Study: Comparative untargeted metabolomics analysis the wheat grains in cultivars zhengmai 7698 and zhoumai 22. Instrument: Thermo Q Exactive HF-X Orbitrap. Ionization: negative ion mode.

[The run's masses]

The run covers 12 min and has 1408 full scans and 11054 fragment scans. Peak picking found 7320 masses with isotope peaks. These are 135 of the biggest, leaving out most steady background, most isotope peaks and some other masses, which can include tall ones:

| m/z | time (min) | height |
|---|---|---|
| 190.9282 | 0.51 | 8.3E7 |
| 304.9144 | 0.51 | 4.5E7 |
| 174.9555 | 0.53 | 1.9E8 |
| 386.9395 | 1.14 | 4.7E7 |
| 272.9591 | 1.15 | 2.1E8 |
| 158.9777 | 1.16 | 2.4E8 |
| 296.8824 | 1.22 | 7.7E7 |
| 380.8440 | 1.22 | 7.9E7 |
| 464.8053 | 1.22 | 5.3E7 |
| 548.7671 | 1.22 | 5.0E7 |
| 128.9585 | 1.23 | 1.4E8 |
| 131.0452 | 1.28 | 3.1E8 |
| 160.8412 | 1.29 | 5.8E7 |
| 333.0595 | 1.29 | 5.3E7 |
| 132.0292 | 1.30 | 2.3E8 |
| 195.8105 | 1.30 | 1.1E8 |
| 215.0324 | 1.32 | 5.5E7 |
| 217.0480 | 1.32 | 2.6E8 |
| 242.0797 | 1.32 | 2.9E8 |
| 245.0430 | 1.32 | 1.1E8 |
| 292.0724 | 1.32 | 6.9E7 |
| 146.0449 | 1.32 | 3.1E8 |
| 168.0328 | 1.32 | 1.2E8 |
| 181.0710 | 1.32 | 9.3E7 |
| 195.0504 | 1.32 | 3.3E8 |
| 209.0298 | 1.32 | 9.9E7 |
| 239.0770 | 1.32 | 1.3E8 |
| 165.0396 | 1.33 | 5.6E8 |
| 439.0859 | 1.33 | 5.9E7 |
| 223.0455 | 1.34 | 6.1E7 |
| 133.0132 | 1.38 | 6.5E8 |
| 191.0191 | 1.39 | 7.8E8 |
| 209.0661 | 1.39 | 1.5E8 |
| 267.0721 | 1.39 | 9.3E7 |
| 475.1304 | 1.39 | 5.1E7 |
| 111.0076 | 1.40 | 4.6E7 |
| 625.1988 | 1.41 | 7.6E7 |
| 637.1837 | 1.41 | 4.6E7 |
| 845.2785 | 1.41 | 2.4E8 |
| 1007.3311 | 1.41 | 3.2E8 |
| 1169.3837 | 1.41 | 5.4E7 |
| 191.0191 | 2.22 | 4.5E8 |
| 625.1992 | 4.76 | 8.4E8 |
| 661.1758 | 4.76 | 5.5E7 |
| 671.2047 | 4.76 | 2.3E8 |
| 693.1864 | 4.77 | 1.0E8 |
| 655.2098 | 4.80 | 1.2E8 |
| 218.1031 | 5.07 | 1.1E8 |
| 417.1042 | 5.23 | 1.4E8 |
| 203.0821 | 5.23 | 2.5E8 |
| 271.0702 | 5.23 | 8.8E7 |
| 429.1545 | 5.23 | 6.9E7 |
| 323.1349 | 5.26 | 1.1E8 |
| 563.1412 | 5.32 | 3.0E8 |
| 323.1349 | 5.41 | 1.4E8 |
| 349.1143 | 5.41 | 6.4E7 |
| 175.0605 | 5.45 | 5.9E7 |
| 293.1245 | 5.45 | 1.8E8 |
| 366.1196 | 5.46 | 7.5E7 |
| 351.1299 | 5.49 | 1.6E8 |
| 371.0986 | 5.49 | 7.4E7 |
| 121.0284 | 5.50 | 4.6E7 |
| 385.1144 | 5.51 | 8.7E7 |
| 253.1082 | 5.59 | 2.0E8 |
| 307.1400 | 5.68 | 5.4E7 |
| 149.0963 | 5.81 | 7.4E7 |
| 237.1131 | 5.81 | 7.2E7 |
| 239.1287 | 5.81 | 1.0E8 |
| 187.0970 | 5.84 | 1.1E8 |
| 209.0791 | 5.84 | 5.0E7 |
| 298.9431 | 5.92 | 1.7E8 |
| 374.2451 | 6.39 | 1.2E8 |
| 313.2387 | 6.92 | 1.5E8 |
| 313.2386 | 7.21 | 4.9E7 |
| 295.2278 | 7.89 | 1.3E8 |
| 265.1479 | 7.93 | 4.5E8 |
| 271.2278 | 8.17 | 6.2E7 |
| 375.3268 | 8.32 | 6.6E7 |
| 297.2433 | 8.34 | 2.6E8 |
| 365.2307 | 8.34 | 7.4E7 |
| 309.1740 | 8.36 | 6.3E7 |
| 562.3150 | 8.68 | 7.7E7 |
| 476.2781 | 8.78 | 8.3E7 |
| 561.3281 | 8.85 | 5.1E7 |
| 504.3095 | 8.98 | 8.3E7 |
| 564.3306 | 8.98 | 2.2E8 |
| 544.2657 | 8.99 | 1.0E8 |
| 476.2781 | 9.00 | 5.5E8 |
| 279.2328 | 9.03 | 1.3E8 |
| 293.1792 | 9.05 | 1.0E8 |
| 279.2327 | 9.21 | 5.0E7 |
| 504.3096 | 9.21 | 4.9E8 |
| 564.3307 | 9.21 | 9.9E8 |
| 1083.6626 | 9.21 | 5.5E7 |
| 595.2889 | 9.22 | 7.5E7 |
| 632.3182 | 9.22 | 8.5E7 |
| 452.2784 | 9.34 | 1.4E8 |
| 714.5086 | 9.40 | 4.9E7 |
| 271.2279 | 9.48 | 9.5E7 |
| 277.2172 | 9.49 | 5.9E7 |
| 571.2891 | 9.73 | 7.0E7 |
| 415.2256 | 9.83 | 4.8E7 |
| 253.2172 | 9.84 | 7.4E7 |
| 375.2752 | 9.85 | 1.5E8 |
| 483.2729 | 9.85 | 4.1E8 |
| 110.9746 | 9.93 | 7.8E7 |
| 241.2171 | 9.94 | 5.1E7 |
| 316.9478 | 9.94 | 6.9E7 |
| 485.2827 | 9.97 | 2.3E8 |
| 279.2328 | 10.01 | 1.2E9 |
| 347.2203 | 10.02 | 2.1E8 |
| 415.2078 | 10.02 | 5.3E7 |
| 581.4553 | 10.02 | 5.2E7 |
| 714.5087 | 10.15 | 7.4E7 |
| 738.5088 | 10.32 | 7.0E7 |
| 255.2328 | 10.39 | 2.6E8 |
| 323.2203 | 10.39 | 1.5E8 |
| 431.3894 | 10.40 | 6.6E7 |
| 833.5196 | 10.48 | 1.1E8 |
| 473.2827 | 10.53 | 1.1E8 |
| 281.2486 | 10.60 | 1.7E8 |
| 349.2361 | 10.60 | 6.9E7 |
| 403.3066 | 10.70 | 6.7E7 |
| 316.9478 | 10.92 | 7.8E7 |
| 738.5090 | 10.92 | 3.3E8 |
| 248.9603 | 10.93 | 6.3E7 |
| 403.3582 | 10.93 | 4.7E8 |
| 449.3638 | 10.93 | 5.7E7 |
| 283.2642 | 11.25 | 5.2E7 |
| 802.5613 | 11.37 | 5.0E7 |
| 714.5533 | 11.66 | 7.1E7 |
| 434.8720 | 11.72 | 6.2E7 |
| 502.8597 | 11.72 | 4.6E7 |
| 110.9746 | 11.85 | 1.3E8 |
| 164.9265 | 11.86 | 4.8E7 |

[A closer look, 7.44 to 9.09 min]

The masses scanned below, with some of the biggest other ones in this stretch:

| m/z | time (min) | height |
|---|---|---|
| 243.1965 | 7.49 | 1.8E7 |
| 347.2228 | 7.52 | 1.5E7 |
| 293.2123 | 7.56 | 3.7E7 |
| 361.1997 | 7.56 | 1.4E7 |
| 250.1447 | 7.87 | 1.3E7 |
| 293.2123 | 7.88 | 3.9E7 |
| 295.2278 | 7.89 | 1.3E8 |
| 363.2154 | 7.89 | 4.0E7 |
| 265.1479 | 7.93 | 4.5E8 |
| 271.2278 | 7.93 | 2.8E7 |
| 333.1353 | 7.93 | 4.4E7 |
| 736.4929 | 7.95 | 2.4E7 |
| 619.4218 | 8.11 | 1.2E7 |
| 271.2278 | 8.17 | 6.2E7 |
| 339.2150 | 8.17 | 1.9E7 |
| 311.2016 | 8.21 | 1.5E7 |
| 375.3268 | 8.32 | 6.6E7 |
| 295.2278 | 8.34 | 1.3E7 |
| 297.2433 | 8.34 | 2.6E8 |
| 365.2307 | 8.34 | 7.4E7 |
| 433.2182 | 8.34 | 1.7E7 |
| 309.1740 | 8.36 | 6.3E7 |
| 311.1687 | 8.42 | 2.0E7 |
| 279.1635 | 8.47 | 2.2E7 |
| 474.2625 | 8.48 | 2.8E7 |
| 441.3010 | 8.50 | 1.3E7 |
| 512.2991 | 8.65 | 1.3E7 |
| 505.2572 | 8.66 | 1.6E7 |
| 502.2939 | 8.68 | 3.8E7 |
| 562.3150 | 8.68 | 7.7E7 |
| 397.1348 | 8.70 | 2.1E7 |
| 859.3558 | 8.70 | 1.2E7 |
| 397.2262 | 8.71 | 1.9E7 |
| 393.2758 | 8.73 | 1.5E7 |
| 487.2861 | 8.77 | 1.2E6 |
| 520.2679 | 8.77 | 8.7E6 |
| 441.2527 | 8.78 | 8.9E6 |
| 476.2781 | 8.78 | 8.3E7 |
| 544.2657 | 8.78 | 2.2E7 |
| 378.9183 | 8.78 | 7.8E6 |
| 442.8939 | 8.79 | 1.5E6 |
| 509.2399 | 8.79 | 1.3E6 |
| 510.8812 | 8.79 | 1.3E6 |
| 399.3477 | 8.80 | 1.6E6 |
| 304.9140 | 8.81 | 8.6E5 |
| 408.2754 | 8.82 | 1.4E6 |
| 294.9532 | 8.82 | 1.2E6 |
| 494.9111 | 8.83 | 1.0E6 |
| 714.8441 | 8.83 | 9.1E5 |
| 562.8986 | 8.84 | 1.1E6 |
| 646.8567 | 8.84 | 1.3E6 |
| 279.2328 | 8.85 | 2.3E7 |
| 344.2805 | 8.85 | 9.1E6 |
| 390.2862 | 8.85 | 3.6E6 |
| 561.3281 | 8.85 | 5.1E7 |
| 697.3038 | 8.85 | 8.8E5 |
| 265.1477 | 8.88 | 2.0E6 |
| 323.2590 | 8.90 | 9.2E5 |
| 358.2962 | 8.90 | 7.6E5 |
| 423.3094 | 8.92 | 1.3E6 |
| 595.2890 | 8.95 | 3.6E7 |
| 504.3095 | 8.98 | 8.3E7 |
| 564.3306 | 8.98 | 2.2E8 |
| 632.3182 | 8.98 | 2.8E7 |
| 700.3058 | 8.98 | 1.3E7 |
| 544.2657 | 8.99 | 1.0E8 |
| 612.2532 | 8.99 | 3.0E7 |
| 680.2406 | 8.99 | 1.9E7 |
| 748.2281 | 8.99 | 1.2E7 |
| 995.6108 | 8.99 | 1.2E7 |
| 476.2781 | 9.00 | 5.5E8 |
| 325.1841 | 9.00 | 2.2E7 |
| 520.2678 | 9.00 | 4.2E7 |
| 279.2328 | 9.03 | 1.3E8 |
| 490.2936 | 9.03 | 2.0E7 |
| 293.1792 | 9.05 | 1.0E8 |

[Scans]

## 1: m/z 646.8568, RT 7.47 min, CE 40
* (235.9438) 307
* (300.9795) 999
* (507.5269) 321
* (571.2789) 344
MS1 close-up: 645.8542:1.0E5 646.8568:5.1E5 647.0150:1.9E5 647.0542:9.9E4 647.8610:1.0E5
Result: Likely inorganic or metal-containing ion. Estimated probability 0.65.

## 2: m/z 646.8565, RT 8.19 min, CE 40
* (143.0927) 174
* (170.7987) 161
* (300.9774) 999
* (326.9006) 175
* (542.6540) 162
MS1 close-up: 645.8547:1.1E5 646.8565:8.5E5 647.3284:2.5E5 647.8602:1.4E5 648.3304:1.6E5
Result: Likely inorganic or metal-containing ion. Estimated probability 0.65.

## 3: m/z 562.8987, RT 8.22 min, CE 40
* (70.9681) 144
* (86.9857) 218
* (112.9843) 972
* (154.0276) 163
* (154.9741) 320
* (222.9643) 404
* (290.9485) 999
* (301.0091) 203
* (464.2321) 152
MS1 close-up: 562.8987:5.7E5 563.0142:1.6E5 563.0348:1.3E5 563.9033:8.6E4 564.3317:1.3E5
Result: Likely inorganic or metal-containing ion. Estimated probability 0.80.

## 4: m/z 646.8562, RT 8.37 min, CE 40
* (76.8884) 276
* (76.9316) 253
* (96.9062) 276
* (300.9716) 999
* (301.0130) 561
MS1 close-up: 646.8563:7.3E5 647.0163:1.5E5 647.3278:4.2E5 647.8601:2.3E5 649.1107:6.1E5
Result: Likely inorganic or metal-containing ion. Estimated probability 0.65.

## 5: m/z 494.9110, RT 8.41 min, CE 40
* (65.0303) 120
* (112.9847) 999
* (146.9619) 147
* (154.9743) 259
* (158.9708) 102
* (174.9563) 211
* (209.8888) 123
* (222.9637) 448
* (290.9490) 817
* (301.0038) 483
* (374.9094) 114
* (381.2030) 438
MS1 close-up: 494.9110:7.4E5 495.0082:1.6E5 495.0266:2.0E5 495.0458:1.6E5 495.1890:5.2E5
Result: Likely inorganic or metal-containing ion. Estimated probability 0.65. The spectrum may be mixed.

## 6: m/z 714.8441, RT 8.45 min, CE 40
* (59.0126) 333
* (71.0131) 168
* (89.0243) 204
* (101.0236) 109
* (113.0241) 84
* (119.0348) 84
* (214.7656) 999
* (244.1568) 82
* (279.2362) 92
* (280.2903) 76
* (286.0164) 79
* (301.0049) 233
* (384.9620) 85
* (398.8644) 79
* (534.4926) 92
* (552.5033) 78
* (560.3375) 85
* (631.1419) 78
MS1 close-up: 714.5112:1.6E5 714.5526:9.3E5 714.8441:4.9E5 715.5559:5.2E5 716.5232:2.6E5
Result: No confident formula. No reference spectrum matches. The spectrum may be mixed.

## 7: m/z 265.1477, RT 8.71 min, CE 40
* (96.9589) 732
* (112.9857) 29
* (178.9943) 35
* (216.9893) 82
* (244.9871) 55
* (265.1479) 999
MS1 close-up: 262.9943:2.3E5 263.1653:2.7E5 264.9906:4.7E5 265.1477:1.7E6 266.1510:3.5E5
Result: Candidate ion formulas, none certain: C12H25O4S- 0.37. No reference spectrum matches.

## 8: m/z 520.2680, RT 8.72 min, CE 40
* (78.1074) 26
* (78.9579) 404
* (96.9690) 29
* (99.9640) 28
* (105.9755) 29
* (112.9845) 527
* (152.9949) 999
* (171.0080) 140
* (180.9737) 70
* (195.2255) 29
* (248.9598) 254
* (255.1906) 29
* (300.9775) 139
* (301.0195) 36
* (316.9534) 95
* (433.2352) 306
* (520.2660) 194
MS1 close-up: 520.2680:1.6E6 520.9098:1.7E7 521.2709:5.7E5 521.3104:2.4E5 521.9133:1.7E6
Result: Ion formula C24H43NO9P-; adduct and structure open. Estimated probability 0.98. Likely class: Glycerophospholipids. This scan alone may not settle the call. The spectrum may be mixed.
Peak assignments: m/z 78.9579 O3P-; m/z 152.9949 C3H6O5P-; m/z 520.2660 C24H43NO9P- precursor

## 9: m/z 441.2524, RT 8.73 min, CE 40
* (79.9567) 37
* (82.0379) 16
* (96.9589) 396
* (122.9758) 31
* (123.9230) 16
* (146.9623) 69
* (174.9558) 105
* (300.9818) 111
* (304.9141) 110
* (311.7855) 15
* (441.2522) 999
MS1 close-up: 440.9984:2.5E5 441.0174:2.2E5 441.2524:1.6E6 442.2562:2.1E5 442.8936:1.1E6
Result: Tentative composition C20H41O8S-. Estimated probability 0.83. Likely class: Organic sulfuric acids and derivatives.
Peak assignments: m/z 96.9589 HO4S-; m/z 122.9758 C2H3O4S-; m/z 441.2522 C20H41O8S- precursor

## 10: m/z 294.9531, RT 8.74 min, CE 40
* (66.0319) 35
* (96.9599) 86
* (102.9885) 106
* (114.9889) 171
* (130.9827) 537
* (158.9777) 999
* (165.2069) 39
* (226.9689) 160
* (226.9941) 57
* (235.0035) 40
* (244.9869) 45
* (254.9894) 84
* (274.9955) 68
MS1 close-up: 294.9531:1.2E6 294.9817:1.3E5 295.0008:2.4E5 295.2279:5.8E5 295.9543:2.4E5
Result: Likely inorganic or metal-containing ion. Estimated probability 0.80.

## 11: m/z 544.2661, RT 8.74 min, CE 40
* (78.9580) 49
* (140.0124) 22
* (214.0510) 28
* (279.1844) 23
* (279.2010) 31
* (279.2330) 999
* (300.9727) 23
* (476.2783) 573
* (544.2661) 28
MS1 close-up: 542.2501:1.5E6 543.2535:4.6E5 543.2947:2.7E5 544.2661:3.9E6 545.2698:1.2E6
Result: Ion formula C24H44NNaO9P-; adduct and structure open. This ion alone may not settle the call.

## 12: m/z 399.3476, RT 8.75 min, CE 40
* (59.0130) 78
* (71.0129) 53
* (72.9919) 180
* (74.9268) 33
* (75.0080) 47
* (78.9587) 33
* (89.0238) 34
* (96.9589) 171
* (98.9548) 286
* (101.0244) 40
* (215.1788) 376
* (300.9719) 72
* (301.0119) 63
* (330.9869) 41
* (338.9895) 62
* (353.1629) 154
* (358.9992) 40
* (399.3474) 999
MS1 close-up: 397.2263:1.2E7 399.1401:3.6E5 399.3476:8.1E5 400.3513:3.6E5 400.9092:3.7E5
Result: No confident formula. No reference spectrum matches. The spectrum may be mixed.

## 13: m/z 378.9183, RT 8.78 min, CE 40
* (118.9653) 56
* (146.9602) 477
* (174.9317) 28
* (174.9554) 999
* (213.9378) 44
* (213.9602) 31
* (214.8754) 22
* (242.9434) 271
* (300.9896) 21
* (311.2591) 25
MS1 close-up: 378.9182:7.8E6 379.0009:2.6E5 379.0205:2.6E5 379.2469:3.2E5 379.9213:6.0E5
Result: Likely inorganic or metal-containing ion. Estimated probability 0.80.

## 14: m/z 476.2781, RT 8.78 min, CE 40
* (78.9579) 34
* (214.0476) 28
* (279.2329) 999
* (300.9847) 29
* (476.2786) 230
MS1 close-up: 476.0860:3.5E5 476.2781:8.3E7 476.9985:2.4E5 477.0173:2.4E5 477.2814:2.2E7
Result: lysophosphatidylethanolamine; LPE 18:2; C23H44NO7P; [M-H]-.

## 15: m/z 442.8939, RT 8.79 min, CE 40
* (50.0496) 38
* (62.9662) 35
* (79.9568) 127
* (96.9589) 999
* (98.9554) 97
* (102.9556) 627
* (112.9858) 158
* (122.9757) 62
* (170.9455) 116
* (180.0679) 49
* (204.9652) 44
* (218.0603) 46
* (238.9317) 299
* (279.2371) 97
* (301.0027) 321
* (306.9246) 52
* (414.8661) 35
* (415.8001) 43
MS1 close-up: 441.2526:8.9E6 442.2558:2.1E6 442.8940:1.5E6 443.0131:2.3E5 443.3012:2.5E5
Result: Likely inorganic or metal-containing ion. Estimated probability 0.80. The spectrum may be mixed.

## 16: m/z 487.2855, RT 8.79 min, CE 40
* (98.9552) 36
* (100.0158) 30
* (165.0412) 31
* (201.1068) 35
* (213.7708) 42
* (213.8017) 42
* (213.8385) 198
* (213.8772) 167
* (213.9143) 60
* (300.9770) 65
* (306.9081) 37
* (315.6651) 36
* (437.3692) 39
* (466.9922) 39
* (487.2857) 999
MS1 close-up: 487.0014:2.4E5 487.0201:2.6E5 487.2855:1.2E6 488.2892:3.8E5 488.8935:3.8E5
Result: Tentative composition C22H45O9S-. What was isolated is the M+2 isotope of that ion.

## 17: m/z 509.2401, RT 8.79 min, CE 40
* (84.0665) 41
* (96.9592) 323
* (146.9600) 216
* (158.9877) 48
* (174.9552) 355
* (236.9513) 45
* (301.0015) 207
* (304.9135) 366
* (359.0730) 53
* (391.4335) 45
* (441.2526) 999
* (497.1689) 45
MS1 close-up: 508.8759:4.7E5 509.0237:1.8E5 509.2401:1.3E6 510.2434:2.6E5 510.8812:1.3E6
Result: Tentative composition C21H42NaO10S-. This ion alone may not settle the call.

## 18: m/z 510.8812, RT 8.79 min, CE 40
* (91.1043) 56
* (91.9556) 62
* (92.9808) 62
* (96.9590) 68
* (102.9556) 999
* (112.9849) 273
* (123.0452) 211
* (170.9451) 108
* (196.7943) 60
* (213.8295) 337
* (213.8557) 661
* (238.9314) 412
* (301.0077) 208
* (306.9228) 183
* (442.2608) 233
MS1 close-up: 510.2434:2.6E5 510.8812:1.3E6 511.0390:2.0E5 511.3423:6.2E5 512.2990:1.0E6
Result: Likely inorganic or metal-containing ion. This scan alone may not settle the call. Estimated probability 0.78. The spectrum may be mixed.

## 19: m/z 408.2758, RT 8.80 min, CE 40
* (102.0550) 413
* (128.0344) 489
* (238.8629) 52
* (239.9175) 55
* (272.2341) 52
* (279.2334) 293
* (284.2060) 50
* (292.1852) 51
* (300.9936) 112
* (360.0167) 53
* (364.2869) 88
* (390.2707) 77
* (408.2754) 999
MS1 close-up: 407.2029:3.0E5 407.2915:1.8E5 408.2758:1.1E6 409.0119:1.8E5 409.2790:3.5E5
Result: No confident formula. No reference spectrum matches.

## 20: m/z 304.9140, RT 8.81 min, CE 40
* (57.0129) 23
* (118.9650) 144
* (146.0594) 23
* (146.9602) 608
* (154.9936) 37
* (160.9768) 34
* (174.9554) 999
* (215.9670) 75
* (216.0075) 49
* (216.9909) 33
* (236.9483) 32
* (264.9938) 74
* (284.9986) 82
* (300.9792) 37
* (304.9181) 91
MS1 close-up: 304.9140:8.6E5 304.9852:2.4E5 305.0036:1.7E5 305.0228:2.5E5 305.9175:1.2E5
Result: Likely inorganic or metal-containing ion. Estimated probability 0.80.

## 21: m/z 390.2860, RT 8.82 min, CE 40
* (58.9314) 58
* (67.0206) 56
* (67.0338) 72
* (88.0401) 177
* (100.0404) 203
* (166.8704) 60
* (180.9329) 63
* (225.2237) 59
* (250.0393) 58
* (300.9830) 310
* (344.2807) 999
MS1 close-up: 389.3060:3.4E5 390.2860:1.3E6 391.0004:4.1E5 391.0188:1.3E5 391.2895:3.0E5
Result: Ion formula C20H40NO6-; adduct and structure open. This ion alone may not settle the call.

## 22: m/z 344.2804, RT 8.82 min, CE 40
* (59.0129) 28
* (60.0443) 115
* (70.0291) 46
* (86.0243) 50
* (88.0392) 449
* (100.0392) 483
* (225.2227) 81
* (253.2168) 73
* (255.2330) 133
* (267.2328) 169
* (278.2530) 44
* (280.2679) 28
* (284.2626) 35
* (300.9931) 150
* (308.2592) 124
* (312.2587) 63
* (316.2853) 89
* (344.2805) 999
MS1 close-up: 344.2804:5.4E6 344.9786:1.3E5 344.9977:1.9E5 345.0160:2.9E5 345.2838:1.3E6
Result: No confident formula. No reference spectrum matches.

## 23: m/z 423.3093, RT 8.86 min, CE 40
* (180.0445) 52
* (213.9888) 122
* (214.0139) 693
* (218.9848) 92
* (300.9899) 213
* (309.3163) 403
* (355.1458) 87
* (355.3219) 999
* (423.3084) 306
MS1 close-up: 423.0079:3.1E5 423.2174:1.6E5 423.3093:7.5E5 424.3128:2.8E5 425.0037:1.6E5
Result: Tentative composition C23H44NaO5-. This ion alone may not settle the call.

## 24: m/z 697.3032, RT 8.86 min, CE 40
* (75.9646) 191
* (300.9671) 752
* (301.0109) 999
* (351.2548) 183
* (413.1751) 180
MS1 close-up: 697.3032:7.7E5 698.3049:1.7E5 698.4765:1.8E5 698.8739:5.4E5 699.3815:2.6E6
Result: No confident formula. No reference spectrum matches.

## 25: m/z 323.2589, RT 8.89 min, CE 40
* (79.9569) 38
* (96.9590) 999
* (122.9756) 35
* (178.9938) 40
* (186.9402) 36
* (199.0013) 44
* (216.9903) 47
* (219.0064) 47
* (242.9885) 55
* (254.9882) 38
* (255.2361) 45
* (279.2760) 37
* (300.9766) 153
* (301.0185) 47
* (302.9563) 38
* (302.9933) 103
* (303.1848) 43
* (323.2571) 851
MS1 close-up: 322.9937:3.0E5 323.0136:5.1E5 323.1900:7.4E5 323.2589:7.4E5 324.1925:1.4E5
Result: Tentative composition C20H35O3-. This ion alone may not settle the call. The spectrum may be mixed.

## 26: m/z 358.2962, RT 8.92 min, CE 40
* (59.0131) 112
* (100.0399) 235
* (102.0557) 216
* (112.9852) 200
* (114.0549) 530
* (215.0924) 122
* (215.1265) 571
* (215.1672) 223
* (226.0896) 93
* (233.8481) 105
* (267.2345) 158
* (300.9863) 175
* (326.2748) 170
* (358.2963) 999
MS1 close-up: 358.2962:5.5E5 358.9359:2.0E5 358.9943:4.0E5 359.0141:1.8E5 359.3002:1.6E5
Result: No confident formula. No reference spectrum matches. The spectrum may be mixed.

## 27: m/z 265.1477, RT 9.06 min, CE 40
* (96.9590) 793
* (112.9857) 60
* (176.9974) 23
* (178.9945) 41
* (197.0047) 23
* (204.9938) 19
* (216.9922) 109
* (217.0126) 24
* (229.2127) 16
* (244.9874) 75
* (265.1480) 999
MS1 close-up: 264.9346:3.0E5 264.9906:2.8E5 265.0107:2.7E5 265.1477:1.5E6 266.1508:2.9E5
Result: Candidate ion formulas, none certain: C12H25O4S- 0.12. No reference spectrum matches.

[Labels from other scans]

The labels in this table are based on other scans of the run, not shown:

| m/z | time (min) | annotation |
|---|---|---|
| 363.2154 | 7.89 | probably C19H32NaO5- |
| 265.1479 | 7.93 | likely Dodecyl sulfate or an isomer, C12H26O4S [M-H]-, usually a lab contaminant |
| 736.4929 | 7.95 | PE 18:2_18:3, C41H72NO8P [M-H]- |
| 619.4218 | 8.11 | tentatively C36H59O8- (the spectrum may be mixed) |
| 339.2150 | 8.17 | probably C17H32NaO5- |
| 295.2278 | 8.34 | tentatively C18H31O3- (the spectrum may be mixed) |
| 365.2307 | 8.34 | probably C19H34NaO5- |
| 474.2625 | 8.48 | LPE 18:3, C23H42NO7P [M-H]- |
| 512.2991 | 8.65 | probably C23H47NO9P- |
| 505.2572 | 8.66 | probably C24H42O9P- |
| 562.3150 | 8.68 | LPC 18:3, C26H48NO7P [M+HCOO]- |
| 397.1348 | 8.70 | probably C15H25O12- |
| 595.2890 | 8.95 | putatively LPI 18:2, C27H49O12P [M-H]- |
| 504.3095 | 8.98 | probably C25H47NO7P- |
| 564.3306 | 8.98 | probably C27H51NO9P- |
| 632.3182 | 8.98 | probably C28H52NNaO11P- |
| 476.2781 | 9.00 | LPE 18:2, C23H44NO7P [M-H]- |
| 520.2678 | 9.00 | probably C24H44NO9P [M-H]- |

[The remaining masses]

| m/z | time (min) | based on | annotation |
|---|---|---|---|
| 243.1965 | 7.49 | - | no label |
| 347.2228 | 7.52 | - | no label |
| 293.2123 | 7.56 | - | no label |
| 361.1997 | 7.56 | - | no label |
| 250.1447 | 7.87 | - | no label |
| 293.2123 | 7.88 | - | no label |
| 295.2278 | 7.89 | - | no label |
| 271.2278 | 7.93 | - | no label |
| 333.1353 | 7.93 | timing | probably [M-H+HCOONa]- of the molecule that gives 265.1479 (likely Dodecyl sulfate or an isomer), usually a lab contaminant |
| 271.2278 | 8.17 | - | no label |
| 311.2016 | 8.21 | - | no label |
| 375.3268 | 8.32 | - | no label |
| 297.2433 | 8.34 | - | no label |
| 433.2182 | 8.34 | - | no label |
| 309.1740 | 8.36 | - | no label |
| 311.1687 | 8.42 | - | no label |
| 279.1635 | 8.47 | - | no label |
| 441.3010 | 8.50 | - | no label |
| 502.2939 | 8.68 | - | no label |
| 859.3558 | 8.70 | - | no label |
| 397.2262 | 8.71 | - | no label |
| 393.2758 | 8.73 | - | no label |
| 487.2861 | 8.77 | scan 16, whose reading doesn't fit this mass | no label |
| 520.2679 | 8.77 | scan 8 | probably C24H43NO9P- (the spectrum may be mixed) |
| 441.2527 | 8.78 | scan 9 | tentatively C20H41O8S- |
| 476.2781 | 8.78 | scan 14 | LPE 18:2, C23H44NO7P [M-H]- |
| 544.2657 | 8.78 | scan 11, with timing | probably [M-H+HCOONa]- of the molecule that gives 476.2781 (LPE 18:2) |
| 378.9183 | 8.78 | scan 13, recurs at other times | probably an inorganic or metal-containing ion (perhaps background, or a peak's tail) |
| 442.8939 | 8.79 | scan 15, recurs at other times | probably an inorganic or metal-containing ion (perhaps background, or a peak's tail) |
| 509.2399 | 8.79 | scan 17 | tentatively C21H42NaO10S- |
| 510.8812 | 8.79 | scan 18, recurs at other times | probably an inorganic or metal-containing ion (perhaps background, or a peak's tail) |
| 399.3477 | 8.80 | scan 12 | no label |
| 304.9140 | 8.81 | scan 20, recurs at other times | probably an inorganic or metal-containing ion (perhaps background, or a peak's tail) |
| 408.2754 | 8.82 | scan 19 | no label |
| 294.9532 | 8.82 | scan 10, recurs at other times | probably an inorganic or metal-containing ion (perhaps background, or a peak's tail) |
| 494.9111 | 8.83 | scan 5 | probably an inorganic or metal-containing ion |
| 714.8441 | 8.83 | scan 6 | no label |
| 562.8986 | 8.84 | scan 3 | probably an inorganic or metal-containing ion |
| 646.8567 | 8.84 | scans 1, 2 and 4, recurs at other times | probably an inorganic or metal-containing ion (perhaps background, or a peak's tail) |
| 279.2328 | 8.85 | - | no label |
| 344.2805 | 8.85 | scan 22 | no label |
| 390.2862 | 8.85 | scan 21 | probably C20H40NO6- |
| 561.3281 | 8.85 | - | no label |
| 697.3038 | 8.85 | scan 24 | no label |
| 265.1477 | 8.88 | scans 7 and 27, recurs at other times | no label (perhaps background, or a peak's tail) |
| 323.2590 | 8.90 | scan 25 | tentatively C20H35O3- (the spectrum may be mixed) |
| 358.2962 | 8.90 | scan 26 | no label |
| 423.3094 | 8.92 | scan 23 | tentatively C23H44NaO5- |
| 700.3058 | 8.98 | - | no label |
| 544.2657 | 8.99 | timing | probably [M-H+HCOONa]- of the molecule that gives 476.2781 (LPE 18:2) |
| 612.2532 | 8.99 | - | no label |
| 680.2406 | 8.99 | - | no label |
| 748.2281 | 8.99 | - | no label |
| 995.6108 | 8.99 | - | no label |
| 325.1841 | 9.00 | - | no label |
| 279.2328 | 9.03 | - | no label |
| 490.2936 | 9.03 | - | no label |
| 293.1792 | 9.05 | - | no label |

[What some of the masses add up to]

- At 7.93 min, 2 masses probably come from one molecule, likely Dodecyl sulfate or an isomer (C12H26O4S), usually a lab contaminant: 265.1479 [M-H]- and 333.1353 [M-H+HCOONa]-.
- At 8.78 min, 2 masses probably come from one molecule, LPE 18:2 (C23H44NO7P): 476.2781 [M-H]- and 544.2657 [M-H+HCOONa]-.
- At 9.00 min, 2 masses probably come from one molecule, LPE 18:2 (C23H44NO7P): 476.2781 [M-H]- and 544.2657 [M-H+HCOONa]-.